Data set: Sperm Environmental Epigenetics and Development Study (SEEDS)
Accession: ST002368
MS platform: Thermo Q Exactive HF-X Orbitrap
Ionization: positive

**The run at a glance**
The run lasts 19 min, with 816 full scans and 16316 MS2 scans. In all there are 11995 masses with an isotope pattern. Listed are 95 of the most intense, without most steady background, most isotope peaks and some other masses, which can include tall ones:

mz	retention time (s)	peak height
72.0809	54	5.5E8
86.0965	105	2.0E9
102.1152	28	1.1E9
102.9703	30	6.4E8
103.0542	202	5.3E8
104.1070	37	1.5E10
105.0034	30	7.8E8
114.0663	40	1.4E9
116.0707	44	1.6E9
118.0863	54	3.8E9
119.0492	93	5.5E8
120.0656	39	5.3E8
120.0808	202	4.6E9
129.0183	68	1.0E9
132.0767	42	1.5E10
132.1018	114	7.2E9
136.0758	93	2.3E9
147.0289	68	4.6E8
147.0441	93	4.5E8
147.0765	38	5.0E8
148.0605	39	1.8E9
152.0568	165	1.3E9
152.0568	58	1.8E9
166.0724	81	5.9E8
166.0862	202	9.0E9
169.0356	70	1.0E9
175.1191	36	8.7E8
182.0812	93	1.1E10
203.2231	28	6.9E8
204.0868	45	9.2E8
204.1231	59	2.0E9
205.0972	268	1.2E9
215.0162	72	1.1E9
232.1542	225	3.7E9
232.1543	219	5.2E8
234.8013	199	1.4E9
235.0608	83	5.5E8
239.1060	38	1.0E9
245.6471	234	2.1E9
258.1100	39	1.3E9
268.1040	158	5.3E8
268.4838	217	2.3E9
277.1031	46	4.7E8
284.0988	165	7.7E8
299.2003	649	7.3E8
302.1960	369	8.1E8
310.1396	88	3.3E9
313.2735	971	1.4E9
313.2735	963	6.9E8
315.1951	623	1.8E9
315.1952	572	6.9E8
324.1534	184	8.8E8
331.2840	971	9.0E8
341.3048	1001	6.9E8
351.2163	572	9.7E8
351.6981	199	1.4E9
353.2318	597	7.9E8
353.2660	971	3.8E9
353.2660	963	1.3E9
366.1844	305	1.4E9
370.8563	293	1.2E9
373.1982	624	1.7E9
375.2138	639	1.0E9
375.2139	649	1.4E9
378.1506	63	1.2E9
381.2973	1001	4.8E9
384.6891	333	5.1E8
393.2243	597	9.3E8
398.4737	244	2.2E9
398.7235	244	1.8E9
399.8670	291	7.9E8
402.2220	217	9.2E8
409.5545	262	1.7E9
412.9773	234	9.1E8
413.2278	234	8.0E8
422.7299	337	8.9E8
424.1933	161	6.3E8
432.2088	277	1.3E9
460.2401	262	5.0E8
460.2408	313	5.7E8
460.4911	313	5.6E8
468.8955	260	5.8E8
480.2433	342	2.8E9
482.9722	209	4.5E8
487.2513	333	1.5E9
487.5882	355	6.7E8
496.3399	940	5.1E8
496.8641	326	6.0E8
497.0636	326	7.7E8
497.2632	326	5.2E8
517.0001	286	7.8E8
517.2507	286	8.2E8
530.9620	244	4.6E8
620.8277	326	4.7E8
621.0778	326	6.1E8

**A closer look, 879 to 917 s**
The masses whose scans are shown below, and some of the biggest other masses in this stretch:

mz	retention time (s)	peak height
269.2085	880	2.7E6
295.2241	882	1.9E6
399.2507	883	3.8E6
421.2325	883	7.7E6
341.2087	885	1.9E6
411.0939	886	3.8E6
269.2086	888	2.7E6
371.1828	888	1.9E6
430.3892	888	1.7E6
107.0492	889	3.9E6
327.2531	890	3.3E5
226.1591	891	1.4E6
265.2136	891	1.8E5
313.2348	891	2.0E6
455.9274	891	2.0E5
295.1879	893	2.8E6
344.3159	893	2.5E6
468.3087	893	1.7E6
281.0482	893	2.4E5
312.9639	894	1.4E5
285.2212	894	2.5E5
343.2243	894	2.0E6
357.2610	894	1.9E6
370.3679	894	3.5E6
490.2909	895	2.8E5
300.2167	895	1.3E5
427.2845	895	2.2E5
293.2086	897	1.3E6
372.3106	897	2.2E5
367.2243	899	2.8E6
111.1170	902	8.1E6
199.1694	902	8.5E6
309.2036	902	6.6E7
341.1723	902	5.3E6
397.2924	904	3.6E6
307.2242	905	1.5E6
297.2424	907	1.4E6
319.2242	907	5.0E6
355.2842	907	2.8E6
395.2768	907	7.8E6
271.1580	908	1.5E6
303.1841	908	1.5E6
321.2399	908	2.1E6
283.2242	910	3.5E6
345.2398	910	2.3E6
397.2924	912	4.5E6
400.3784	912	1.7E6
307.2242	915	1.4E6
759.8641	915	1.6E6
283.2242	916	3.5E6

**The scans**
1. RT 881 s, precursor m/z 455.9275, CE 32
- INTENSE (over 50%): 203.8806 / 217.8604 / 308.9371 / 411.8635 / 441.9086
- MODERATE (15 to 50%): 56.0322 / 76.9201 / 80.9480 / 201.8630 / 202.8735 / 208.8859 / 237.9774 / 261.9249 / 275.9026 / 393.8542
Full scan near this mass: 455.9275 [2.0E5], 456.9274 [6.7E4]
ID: Reads as inorganic or metal-containing ion.

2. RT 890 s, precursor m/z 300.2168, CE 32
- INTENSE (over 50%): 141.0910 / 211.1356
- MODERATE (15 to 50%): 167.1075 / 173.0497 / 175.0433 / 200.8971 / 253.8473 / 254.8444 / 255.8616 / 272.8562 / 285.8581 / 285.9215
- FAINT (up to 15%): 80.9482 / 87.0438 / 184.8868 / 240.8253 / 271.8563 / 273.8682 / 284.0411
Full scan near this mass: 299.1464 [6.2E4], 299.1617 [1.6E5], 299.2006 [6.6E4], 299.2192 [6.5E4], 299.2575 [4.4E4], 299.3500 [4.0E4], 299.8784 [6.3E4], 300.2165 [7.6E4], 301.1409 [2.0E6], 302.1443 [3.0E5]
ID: By mass alone: 141.0910 C8H13O2+, 87.0438 C4H7O2+.

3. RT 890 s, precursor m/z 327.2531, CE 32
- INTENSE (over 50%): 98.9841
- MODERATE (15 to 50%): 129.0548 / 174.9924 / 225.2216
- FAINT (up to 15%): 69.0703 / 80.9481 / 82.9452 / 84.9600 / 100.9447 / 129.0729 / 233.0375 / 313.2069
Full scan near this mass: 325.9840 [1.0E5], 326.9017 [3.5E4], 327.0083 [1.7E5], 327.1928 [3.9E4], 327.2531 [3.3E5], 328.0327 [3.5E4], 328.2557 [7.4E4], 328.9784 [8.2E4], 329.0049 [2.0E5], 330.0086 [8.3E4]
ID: Tentative composition C19H35O4+. This ion alone may not settle the call. Some main peaks are unassigned, so the spectrum may be mixed.

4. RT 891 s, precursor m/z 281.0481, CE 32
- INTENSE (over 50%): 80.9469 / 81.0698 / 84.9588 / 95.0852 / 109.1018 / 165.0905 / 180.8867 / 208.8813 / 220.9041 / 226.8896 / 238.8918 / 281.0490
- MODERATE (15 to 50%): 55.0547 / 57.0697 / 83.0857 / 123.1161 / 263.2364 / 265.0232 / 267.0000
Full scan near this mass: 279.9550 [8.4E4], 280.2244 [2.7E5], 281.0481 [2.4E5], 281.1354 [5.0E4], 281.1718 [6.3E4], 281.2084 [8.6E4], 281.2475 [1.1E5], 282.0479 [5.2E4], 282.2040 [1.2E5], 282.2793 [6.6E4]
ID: Reads as inorganic or metal-containing ion. This scan alone may not settle the call. The spectrum may be mixed.

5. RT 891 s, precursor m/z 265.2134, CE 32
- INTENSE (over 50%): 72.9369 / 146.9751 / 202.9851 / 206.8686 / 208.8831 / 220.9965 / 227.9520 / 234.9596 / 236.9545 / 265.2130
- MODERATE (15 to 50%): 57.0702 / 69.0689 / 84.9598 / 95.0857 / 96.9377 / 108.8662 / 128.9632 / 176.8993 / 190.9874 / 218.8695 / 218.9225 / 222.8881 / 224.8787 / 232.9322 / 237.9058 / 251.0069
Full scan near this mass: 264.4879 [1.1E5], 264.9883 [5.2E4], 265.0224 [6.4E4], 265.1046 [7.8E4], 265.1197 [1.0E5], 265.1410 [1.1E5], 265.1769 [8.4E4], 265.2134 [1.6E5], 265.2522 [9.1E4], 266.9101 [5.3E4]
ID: By mass alone: 57.0702 C4H9+. The spectrum may be mixed.

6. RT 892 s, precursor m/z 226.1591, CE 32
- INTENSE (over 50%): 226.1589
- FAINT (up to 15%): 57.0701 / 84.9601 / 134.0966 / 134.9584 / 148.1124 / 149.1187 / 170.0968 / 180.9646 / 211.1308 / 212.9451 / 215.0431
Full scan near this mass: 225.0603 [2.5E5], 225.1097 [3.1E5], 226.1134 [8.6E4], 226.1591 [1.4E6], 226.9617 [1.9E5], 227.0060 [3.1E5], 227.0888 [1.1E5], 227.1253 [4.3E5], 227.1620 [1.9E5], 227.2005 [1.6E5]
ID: Composition C16H20N+; not identified further.

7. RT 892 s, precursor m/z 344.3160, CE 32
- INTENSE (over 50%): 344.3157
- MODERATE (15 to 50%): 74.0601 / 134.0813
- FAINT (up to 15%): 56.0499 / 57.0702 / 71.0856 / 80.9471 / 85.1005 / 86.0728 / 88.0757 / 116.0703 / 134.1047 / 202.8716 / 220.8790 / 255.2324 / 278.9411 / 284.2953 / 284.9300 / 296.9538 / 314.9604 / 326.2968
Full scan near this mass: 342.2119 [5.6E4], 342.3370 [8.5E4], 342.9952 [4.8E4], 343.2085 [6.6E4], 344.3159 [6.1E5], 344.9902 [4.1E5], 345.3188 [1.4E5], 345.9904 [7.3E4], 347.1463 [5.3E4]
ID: Composition C20H42NO3+; not identified further.
Peak formulas, by exact mass:
- 344.3157 C20H42NO3+ (precursor)
- 284.2953 C18H38NO+
- 255.2324 C16H31O2+
- 134.0813 C5H12NO3+
- 116.0703 C5H10NO2+
- 88.0757 C4H10NO+
- 85.1005 C6H13+
- 74.0601 C3H8NO+
- 71.0856 C5H11+
- 57.0702 C4H9+
- 56.0499 C3H6N+

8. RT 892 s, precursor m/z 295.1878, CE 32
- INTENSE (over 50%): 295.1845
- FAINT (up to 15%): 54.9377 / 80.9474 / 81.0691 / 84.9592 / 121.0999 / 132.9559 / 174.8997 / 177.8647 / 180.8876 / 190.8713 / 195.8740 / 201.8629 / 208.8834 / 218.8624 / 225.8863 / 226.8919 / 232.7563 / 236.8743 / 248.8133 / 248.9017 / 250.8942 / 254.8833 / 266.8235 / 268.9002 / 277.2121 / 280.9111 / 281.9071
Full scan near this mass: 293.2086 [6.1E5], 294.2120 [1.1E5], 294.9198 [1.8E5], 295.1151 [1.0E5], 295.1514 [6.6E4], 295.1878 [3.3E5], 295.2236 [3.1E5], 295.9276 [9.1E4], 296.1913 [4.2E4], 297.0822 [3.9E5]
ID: Reads as inorganic or metal-containing ion. The spectrum may be mixed.

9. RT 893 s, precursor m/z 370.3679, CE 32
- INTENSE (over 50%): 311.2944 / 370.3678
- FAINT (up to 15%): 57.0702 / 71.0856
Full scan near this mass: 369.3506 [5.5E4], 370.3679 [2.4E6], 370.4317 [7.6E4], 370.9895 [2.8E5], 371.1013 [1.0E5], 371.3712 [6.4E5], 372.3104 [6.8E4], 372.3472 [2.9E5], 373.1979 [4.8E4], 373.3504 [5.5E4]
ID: [M]+ of C23H48NO2; probably Choline stearate, CCCCCCCCCCCCCCCCCC(=O)OCC[N+](C)(C)C or a near isomer. Class: Organonitrogen compounds.
Peak formulas, by exact mass:
- 370.3678 C23H48NO2+ (precursor)
- 311.2944 C20H39O2+

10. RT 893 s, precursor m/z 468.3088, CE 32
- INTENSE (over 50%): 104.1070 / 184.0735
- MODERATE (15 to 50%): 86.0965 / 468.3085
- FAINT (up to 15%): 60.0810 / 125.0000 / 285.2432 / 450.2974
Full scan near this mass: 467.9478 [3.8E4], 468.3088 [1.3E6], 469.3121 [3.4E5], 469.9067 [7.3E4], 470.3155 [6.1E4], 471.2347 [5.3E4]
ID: Lipid: LPC 14:0 (C22H46NO7P, [M+H]+).
Peak formulas, by exact mass:
- 468.3085 C22H47NO7P+ (precursor)
- 450.2974 C22H45NO6P+
- 184.0735 C5H15NO4P+
- 125.0000 C2H6O4P+
- 104.1070 C5H14NO+
- 86.0965 C5H12N+

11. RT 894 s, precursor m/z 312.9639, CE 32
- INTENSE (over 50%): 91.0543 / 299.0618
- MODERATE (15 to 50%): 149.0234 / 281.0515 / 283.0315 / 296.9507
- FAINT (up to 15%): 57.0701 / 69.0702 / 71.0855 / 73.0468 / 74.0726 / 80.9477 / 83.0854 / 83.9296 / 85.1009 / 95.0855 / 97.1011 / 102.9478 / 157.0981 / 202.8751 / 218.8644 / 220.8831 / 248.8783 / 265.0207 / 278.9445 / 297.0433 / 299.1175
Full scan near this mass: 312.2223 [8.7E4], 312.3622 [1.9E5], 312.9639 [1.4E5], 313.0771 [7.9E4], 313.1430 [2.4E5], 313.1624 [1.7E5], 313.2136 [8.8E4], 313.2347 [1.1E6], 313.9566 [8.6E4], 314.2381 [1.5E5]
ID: By mass alone: 95.0855 C7H11+, 91.0543 C7H7+, 85.1009 C6H13+, 71.0855 C5H11+, 57.0701 C4H9+. Often a marker: 91.0543 (benzyl or tropylium); isomers are possible. The spectrum may be mixed.

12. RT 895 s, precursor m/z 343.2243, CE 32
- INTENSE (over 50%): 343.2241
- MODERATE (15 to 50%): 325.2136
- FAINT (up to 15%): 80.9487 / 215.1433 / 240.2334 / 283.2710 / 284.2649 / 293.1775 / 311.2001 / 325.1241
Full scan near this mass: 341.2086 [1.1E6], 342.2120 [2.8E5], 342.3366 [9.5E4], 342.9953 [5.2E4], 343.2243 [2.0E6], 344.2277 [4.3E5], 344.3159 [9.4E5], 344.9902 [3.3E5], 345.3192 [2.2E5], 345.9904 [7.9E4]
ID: Tentative composition C20H32NaO3+.
Peak formulas, by exact mass:
- 343.2241 C20H32NaO3+ (precursor)
- 325.2136 C20H30NaO2+
Possible structures for C20H32O3 [M+Na]+ (probability):
- 4% Isonerylgeraniol-18-oic acid, CC(C)=CCCC(=CCCC(C)=CCCC(C)=CCO)C(=O)O
- 4% CC(C)=CCCC(=CCCC(C=O)=CCCC(C)=CCO)CO
- 3% omega-hydroxygeranylgeranic acid, CC(=CCCC(C)=CCCC(C)=CCCC(C)=CC(=O)O)CO
- 89% not listed

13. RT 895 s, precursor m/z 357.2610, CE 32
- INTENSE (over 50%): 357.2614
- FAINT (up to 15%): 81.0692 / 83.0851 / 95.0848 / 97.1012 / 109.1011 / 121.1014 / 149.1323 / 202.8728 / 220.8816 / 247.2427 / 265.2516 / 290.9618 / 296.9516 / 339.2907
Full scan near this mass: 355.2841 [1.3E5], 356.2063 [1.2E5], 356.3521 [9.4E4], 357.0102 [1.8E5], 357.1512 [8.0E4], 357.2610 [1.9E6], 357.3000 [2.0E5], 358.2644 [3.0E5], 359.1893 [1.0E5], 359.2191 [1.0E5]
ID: Composition C18H38NaO5+; not identified further. This ion alone may not settle the call.

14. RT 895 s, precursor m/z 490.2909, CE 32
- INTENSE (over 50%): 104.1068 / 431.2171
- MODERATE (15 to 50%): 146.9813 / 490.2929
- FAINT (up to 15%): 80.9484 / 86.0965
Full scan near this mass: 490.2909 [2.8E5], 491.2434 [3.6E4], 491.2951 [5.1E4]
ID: [M+Na]+ of LPC 14:0, C22H46NO7P.
Peak formulas, by exact mass:
- 490.2929 C22H46NNaO7P+ (precursor)
- 431.2171 C19H37NaO7P+
- 146.9813 C2H5NaO4P+
- 104.1068 C5H14NO+
- 86.0965 C5H12N+

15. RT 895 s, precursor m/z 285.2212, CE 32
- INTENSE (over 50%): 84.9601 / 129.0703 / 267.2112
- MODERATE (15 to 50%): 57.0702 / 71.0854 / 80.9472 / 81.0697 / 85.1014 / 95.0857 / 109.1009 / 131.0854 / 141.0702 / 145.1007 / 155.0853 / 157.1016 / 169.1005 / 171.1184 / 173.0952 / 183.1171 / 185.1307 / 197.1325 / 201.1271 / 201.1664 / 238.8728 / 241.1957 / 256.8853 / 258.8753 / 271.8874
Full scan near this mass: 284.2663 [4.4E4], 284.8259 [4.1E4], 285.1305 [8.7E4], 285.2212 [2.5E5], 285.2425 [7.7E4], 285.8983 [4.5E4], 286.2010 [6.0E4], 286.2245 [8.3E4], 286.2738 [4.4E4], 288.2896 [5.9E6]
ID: Precursor loses H2O to 267.2112. By mass alone: 157.1016 C12H13+, 155.0853 C12H11+, 141.0702 C11H9+, 131.0854 C10H11+, 129.0703 C10H9+, 109.1009 C8H13+, 95.0857 C7H11+, 85.1014 C6H13+, 81.0697 C6H9+, 71.0854 C5H11+, 57.0702 C4H9+. The spectrum may be mixed.

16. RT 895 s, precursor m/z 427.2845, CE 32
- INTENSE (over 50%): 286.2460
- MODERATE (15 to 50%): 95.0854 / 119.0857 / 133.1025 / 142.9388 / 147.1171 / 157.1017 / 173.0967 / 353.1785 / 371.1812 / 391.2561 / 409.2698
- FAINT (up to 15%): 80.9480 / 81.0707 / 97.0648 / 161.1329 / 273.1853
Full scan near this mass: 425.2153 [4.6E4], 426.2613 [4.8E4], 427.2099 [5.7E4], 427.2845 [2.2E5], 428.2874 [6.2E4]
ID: Tentative composition C27H39O4+.

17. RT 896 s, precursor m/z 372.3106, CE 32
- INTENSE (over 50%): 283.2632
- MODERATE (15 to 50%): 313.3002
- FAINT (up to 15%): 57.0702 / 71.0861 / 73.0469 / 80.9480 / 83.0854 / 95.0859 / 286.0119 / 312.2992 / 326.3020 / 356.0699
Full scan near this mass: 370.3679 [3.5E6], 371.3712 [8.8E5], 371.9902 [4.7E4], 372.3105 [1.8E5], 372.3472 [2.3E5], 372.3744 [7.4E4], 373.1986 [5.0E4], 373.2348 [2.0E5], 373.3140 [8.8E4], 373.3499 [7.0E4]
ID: Composition C21H42NO4+; not identified further. Class: Carboxylic acids and derivatives. This scan alone may not settle the call. The spectrum may be mixed.
Peak formulas, by exact mass:
- 283.2632 C18H35O2+
- 57.0702 C4H9+

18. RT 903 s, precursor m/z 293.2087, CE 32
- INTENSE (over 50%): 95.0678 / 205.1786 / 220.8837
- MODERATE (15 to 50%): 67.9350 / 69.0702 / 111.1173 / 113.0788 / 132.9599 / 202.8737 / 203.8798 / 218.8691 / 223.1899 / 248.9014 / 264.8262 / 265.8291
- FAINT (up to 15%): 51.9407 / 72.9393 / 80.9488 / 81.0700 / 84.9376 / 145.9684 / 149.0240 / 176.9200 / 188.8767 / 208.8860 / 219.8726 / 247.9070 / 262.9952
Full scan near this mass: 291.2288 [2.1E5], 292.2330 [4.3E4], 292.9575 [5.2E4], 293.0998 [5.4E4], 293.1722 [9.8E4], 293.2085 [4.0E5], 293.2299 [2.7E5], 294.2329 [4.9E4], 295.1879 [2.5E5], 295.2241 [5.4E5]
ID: Reads as inorganic or metal-containing ion. This scan alone may not settle the call. The spectrum may be mixed.

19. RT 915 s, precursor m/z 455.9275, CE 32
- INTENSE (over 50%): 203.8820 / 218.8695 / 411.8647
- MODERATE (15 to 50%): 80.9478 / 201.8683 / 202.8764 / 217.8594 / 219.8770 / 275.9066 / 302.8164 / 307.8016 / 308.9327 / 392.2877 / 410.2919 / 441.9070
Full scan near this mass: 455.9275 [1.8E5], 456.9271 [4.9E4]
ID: Reads as inorganic or metal-containing ion.

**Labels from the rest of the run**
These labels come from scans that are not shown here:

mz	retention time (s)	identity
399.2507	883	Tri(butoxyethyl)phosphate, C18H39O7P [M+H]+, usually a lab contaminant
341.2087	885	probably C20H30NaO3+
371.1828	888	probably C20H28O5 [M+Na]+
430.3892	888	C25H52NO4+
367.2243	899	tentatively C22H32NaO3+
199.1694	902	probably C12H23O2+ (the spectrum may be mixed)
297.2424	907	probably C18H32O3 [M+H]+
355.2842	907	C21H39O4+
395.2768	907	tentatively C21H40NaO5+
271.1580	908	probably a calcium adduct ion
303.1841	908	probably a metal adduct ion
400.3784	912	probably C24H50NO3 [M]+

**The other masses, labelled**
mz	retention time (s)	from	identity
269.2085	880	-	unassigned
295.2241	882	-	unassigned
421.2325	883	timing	probably [M+Na]+ of the molecule that gives 399.2507 (Tri(butoxyethyl)phosphate), usually a lab contaminant
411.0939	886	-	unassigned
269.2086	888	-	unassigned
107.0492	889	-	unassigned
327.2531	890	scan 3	tentatively C19H35O4+ (the spectrum may be mixed)
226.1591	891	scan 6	probably C16H20N+
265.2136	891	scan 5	unassigned
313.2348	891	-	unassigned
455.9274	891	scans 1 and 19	probably an inorganic or metal-containing ion
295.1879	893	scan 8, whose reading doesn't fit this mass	unassigned
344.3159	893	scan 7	C20H42NO3+
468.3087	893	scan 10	LPC 14:0, C22H46NO7P [M+H]+
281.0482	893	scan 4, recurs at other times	probably an inorganic or metal-containing ion (perhaps background, or a peak's tail)
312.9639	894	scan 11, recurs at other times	unassigned (perhaps background, or a peak's tail)
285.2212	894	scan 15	unassigned
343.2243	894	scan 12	tentatively C20H32NaO3+
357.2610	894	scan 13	probably C18H38NaO5+
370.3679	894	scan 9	likely Choline stearate or an isomer, C23H48NO2 [M]+
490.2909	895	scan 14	LPC 14:0, C22H46NO7P [M+Na]+
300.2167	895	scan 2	unassigned
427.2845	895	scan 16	tentatively C27H39O4+
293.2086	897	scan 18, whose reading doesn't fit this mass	unassigned
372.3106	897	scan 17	probably C21H42NO4+ (the spectrum may be mixed)
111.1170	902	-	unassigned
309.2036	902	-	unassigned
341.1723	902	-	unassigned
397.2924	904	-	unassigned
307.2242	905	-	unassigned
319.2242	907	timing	probably [M+Na]+ of the molecule that gives 297.2424 (C18H32O3)
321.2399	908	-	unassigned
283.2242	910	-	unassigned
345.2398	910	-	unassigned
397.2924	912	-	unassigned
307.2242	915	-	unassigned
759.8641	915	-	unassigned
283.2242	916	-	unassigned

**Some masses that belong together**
- At 883 s, 2 masses probably come from one molecule, Tri(butoxyethyl)phosphate (C18H39O7P), usually a lab contaminant: 399.2507 [M+H]+ and 421.2325 [M+Na]+.
- At 907 s, 2 masses probably come from one molecule, C18H32O3: 297.2424 [M+H]+ and 319.2242 [M+Na]+.